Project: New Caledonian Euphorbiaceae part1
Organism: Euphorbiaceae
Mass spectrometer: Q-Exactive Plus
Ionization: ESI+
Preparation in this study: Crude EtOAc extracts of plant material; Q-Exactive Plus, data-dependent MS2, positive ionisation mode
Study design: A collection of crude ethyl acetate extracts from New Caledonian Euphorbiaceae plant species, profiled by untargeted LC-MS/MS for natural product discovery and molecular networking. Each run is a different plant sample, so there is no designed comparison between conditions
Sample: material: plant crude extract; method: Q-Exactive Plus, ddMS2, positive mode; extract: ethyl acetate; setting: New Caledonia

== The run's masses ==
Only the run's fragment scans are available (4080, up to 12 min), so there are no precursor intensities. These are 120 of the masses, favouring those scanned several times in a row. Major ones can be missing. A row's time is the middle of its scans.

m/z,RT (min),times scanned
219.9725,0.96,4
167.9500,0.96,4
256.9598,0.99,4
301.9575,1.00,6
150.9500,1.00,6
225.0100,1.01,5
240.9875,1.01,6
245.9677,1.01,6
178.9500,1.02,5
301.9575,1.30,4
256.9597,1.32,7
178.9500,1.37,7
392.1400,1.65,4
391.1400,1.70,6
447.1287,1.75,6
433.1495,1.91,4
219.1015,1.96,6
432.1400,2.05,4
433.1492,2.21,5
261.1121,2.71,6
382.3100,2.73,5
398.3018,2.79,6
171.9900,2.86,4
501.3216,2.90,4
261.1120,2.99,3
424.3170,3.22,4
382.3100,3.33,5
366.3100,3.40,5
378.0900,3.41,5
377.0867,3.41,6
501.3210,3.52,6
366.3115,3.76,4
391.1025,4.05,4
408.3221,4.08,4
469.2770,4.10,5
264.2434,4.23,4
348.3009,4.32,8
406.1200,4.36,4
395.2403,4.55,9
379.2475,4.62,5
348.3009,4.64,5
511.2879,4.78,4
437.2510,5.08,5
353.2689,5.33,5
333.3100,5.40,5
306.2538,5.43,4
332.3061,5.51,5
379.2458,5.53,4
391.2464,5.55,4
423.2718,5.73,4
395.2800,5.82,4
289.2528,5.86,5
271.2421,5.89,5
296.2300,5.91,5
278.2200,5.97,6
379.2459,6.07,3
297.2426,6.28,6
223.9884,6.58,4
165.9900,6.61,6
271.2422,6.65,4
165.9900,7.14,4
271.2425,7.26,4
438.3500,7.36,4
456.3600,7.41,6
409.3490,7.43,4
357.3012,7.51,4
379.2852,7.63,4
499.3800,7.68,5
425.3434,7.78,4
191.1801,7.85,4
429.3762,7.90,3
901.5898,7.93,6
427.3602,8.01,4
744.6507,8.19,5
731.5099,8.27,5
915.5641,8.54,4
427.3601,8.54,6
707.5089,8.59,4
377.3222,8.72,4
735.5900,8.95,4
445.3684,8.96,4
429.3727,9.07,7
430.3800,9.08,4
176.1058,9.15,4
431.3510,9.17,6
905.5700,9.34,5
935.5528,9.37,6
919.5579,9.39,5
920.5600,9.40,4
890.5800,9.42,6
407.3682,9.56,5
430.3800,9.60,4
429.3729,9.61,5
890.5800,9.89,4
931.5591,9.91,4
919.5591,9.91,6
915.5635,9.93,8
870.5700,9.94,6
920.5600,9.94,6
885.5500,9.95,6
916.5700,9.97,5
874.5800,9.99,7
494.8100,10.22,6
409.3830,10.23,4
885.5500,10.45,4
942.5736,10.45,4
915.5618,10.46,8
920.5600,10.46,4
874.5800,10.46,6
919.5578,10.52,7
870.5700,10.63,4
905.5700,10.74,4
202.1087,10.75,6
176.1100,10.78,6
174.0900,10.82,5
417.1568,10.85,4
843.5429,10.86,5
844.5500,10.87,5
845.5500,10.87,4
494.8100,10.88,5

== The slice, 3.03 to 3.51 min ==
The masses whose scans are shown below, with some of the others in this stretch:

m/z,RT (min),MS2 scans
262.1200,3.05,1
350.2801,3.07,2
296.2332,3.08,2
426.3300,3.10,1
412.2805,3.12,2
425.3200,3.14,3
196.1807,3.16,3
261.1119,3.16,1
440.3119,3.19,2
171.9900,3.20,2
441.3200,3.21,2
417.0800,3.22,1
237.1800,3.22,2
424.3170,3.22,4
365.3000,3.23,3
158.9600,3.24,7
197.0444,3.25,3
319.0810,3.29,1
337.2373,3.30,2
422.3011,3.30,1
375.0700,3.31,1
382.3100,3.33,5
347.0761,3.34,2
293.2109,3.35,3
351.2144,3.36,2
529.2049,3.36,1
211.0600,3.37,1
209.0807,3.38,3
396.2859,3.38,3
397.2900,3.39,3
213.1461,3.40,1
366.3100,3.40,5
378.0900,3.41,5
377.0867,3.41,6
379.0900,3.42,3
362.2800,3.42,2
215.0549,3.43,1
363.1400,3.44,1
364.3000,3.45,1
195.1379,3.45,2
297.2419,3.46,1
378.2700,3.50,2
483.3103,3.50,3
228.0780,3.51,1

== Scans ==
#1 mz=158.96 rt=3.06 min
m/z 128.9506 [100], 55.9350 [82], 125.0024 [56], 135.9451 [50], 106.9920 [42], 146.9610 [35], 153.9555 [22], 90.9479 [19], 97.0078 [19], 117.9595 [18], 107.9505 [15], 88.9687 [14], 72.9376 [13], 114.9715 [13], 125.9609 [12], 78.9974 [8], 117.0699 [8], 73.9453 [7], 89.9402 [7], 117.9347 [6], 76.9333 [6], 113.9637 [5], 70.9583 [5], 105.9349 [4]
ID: Reads as inorganic or metal-containing ion.

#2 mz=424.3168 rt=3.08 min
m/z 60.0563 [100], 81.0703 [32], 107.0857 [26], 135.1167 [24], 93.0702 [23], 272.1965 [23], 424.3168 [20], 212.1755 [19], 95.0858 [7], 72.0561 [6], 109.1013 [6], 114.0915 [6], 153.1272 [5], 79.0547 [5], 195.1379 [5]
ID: By mass alone: 114.0915 C6H12NO+, 109.1013 C8H13+, 107.0857 C8H11+, 95.0858 C7H11+, 93.0702 C7H9+, 81.0703 C6H9+, 79.0547 C6H7+. No formula scored well. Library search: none.

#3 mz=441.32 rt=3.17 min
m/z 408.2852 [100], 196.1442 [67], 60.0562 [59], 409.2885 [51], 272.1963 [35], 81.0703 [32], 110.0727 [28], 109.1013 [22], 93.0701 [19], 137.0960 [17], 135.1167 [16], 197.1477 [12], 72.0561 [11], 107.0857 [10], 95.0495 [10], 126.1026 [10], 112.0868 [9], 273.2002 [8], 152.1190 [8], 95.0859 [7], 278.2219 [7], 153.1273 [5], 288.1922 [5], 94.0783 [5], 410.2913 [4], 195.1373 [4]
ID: By mass alone: 126.1026 C6H12N3+, 112.0868 C5H10N3+, 109.1013 C8H13+, 107.0857 C8H11+, 95.0859 C7H11+, 95.0495 C6H7O+, 93.0701 C7H9+, 81.0703 C6H9+. No formula scored well. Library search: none.

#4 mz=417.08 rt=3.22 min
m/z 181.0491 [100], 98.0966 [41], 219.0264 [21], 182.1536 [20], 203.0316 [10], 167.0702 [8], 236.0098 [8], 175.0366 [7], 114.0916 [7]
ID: By mass alone: 114.0916 C6H12NO+, 98.0966 C6H12N+. No formula scored well. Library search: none.

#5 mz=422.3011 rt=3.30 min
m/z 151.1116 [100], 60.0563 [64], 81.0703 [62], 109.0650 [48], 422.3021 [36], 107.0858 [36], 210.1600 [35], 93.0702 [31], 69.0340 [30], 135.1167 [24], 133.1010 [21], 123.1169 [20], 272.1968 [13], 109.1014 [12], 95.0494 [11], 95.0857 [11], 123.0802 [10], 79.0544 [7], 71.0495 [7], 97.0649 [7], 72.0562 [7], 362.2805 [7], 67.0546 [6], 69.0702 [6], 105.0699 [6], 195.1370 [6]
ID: By mass alone: 109.1014 C8H13+, 109.0650 C7H9O+, 107.0858 C8H11+, 105.0699 C8H9+, 97.0649 C6H9O+, 95.0857 C7H11+, 95.0494 C6H7O+, 93.0702 C7H9+, 81.0703 C6H9+, 79.0544 C6H7+, 71.0495 C4H7O+, 69.0702 C5H9+, 69.0340 C4H5O+, 67.0546 C5H7+. No formula scored well. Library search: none.

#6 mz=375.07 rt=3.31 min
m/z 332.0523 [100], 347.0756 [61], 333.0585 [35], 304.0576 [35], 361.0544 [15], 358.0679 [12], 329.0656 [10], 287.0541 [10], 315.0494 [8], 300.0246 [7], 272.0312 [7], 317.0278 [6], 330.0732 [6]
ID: No formula scored well. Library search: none.

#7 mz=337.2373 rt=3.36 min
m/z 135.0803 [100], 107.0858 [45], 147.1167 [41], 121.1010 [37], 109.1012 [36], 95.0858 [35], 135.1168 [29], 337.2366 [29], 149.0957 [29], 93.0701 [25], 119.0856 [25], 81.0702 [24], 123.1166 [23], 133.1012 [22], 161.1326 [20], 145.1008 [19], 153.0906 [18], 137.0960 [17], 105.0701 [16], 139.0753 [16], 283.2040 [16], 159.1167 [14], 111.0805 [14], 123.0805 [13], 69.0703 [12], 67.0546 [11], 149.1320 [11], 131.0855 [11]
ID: The ion is best explained as C20H33O4+.
Annotated peaks:
- 67.0546: C5H7+
- 69.0703: C5H9+
- 81.0702: C6H9+
- 93.0701: C7H9+
- 95.0858: C7H11+
- 105.0701: C8H9+
- 107.0858: C8H11+
- 109.1012: C8H13+
- 111.0805: C7H11O+
- 119.0856: C9H11+
- 123.0805: C8H11O+
- 131.0855: C10H11+
- 135.0803: C9H11O+
- 137.0960: C9H13O+
- 139.0753: C8H11O2+
- 145.1008: C11H13+
- 147.1167: C11H15+
- 149.0957: C10H13O+
- 149.1320: C11H17+
- 153.0906: C9H13O2+
- 159.1167: C12H15+
- 161.1326: C12H17+
- 337.2366: C20H33O4+ (precursor)

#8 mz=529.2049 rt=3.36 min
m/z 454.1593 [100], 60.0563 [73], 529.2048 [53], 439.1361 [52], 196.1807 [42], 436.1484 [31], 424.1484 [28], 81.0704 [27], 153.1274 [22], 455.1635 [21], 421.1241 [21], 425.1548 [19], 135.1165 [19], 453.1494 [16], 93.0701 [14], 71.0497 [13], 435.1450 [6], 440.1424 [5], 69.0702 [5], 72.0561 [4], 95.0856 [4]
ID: By mass alone: 93.0701 C7H9+, 81.0704 C6H9+, 71.0497 C4H7O+. No formula scored well. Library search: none.

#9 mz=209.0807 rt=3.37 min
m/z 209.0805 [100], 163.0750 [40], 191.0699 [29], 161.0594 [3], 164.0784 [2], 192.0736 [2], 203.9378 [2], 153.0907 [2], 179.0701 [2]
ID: Tentative: 3,4-Dimethoxycinnamic acid (C11H12O4, [M+H]+), COc1ccc(C=CC(=O)O)cc1OC, or a close isomer. The isomer Pyrenocine A (CC=CC(=O)c1c(OC)cc(=O)oc1C) fits about as well. Class: Cinnamic acids and derivatives.
Annotated peaks:
- 161.0594: C10H9O2+
- 163.0750: C10H11O2+
- 191.0699: C11H11O3+
- 209.0805: C11H13O4+ (precursor)

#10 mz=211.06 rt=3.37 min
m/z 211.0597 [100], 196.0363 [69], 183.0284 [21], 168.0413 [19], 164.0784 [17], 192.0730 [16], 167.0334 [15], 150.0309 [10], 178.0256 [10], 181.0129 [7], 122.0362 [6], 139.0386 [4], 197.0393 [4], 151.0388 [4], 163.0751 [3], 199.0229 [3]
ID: No formula scored well. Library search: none.

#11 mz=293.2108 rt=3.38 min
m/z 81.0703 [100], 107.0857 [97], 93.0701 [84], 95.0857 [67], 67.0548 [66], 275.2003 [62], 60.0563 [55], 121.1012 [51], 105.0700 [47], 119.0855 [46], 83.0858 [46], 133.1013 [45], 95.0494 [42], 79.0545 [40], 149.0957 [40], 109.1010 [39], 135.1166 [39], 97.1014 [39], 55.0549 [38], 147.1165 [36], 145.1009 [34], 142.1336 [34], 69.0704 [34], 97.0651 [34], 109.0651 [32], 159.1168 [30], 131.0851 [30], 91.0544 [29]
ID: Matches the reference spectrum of FA 18:2;O3: C18H32O5, ion [M+H-2H2O]+. The places of the oxygens and of any double bond are not determined.
Annotated peaks:
- 55.0549: C4H7+
- 67.0548: C5H7+
- 69.0704: C5H9+
- 79.0545: C6H7+
- 81.0703: C6H9+
- 83.0858: C6H11+
- 91.0544: C7H7+
- 93.0701: C7H9+
- 95.0494: C6H7O+
- 95.0857: C7H11+
- 97.0651: C6H9O+
- 97.1014: C7H13+
- 105.0700: C8H9+
- 107.0857: C8H11+
- 109.0651: C7H9O+
- 109.1010: C8H13+
- 119.0855: C9H11+
- 131.0851: C10H11+
- 145.1009: C11H13+
- 147.1165: C11H15+
- 149.0957: C10H13O+
- 159.1168: C12H15+
- 275.2003: C18H27O2+

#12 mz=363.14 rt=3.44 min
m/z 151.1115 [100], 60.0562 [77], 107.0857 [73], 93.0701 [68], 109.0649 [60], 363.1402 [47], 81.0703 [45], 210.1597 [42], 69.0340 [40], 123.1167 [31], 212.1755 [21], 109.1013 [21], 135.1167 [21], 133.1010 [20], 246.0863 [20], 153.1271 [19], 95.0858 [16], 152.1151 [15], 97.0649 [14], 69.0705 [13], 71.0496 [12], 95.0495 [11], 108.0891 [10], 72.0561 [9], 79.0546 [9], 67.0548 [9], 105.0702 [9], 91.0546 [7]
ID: By mass alone: 109.1013 C8H13+, 109.0649 C7H9O+, 107.0857 C8H11+, 105.0702 C8H9+, 97.0649 C6H9O+, 95.0858 C7H11+, 95.0495 C6H7O+, 93.0701 C7H9+, 91.0546 C7H7+, 81.0703 C6H9+, 79.0546 C6H7+, 71.0496 C4H7O+, 69.0705 C5H9+, 69.0340 C4H5O+, 67.0548 C5H7+. No formula scored well. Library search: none.

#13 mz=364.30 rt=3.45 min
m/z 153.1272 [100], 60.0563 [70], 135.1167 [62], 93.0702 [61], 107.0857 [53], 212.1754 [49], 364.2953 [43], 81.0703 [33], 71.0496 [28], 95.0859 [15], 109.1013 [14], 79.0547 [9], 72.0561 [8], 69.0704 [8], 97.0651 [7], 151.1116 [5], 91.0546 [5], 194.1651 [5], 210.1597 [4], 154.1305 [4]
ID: By mass alone: 109.1013 C8H13+, 107.0857 C8H11+, 97.0651 C6H9O+, 95.0859 C7H11+, 93.0702 C7H9+, 81.0703 C6H9+, 79.0547 C6H7+, 71.0496 C4H7O+, 69.0704 C5H9+. No formula scored well. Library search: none.

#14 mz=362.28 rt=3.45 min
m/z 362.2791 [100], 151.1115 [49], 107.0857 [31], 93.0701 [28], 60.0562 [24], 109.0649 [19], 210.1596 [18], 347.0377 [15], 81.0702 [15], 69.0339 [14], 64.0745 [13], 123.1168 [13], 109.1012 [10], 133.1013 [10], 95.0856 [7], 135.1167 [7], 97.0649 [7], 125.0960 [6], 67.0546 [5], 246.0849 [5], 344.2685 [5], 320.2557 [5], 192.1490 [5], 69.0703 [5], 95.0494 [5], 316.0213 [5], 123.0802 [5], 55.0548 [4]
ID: By mass alone: 109.1012 C8H13+, 109.0649 C7H9O+, 107.0857 C8H11+, 97.0649 C6H9O+, 95.0856 C7H11+, 95.0494 C6H7O+, 93.0701 C7H9+, 81.0702 C6H9+, 69.0703 C5H9+, 69.0339 C4H5O+, 67.0546 C5H7+, 55.0548 C4H7+. No formula scored well. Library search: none.

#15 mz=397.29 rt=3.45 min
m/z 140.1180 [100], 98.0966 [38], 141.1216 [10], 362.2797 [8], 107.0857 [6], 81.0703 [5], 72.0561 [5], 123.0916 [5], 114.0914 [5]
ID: Ion formula probably C21H38N3O4+. What was isolated is the M+1 isotope of that ion.

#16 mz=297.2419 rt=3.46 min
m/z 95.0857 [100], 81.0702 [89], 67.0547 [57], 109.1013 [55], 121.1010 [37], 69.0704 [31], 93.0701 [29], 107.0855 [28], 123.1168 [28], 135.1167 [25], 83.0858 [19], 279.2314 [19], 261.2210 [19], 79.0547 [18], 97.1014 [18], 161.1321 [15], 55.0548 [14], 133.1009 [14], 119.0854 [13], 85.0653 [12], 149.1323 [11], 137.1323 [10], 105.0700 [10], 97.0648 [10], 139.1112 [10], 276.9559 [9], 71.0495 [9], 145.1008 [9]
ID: FA 18:2;O, C18H32O3, [M+H]+ (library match). Only the carbons, unsaturation and extra oxygens of the chain are known.
Annotated peaks:
- 55.0548: C4H7+
- 67.0547: C5H7+
- 69.0704: C5H9+
- 71.0495: C4H7O+
- 79.0547: C6H7+
- 81.0702: C6H9+
- 83.0858: C6H11+
- 85.0653: C5H9O+
- 93.0701: C7H9+
- 95.0857: C7H11+
- 97.0648: C6H9O+
- 97.1014: C7H13+
- 105.0700: C8H9+
- 107.0855: C8H11+
- 109.1013: C8H13+
- 119.0854: C9H11+
- 137.1323: C10H17+
- 139.1112: C9H15O+
- 145.1008: C11H13+
- 149.1323: C11H17+
- 161.1321: C12H17+
- 261.2210: C18H29O+
- 279.2314: C18H31O2+

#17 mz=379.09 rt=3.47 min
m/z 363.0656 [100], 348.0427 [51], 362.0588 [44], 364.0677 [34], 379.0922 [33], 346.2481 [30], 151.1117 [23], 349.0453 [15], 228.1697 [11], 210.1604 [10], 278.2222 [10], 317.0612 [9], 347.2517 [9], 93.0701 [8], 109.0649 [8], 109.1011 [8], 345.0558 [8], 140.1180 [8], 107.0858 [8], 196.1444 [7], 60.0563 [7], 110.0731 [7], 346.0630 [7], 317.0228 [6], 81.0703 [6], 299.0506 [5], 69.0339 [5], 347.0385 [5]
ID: By mass alone: 140.1180 C7H14N3+, 109.1011 C8H13+, 109.0649 C7H9O+, 107.0858 C8H11+, 93.0701 C7H9+, 81.0703 C6H9+, 69.0339 C4H5O+. No formula scored well. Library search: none.

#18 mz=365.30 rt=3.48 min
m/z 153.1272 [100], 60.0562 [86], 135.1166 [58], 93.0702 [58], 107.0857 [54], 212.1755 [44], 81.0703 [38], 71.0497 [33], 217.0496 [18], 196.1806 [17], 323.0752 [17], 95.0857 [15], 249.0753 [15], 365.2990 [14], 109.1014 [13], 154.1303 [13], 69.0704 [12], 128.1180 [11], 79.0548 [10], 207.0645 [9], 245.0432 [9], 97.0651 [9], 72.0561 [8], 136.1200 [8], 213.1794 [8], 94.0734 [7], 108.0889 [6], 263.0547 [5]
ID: By mass alone: 128.1180 C6H14N3+, 109.1014 C8H13+, 107.0857 C8H11+, 97.0651 C6H9O+, 95.0857 C7H11+, 93.0702 C7H9+, 81.0703 C6H9+, 79.0548 C6H7+, 71.0497 C4H7O+, 69.0704 C5H9+. No formula scored well. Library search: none.

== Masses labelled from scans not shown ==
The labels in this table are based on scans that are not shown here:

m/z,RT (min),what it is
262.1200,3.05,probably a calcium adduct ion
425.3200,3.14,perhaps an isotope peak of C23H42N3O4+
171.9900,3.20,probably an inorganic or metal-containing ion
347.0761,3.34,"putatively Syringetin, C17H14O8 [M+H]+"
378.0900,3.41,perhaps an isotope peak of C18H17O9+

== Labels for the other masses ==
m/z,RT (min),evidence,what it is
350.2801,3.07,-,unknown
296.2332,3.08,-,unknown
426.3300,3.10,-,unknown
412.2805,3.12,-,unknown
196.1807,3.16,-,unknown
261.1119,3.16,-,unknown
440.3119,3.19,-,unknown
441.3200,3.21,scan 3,unknown
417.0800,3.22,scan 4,unknown
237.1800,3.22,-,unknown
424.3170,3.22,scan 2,unknown
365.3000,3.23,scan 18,unknown
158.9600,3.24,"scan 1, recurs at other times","probably an inorganic or metal-containing ion (perhaps background, or a peak's tail)"
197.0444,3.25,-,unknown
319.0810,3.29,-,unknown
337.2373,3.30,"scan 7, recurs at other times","C20H33O4+ (perhaps background, or a peak's tail)"
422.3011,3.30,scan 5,unknown
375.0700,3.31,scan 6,unknown
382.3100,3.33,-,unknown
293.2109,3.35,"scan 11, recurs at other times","putatively FA 18:2;O3, C18H32O5 [M+H-2H2O]+ (perhaps background, or a peak's tail)"
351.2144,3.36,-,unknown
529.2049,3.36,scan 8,unknown
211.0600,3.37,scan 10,unknown
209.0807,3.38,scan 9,"tentatively 3,4-Dimethoxycinnamic acid or an isomer, C11H12O4 [M+H]+"
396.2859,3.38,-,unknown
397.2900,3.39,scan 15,perhaps an isotope peak of C21H38N3O4+
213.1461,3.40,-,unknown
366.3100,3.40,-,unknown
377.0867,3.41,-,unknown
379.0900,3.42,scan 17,unknown
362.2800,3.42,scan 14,unknown
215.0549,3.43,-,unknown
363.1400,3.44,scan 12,unknown
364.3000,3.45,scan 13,unknown
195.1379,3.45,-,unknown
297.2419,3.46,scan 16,"putatively FA 18:2;O, C18H32O3 [M+H]+"
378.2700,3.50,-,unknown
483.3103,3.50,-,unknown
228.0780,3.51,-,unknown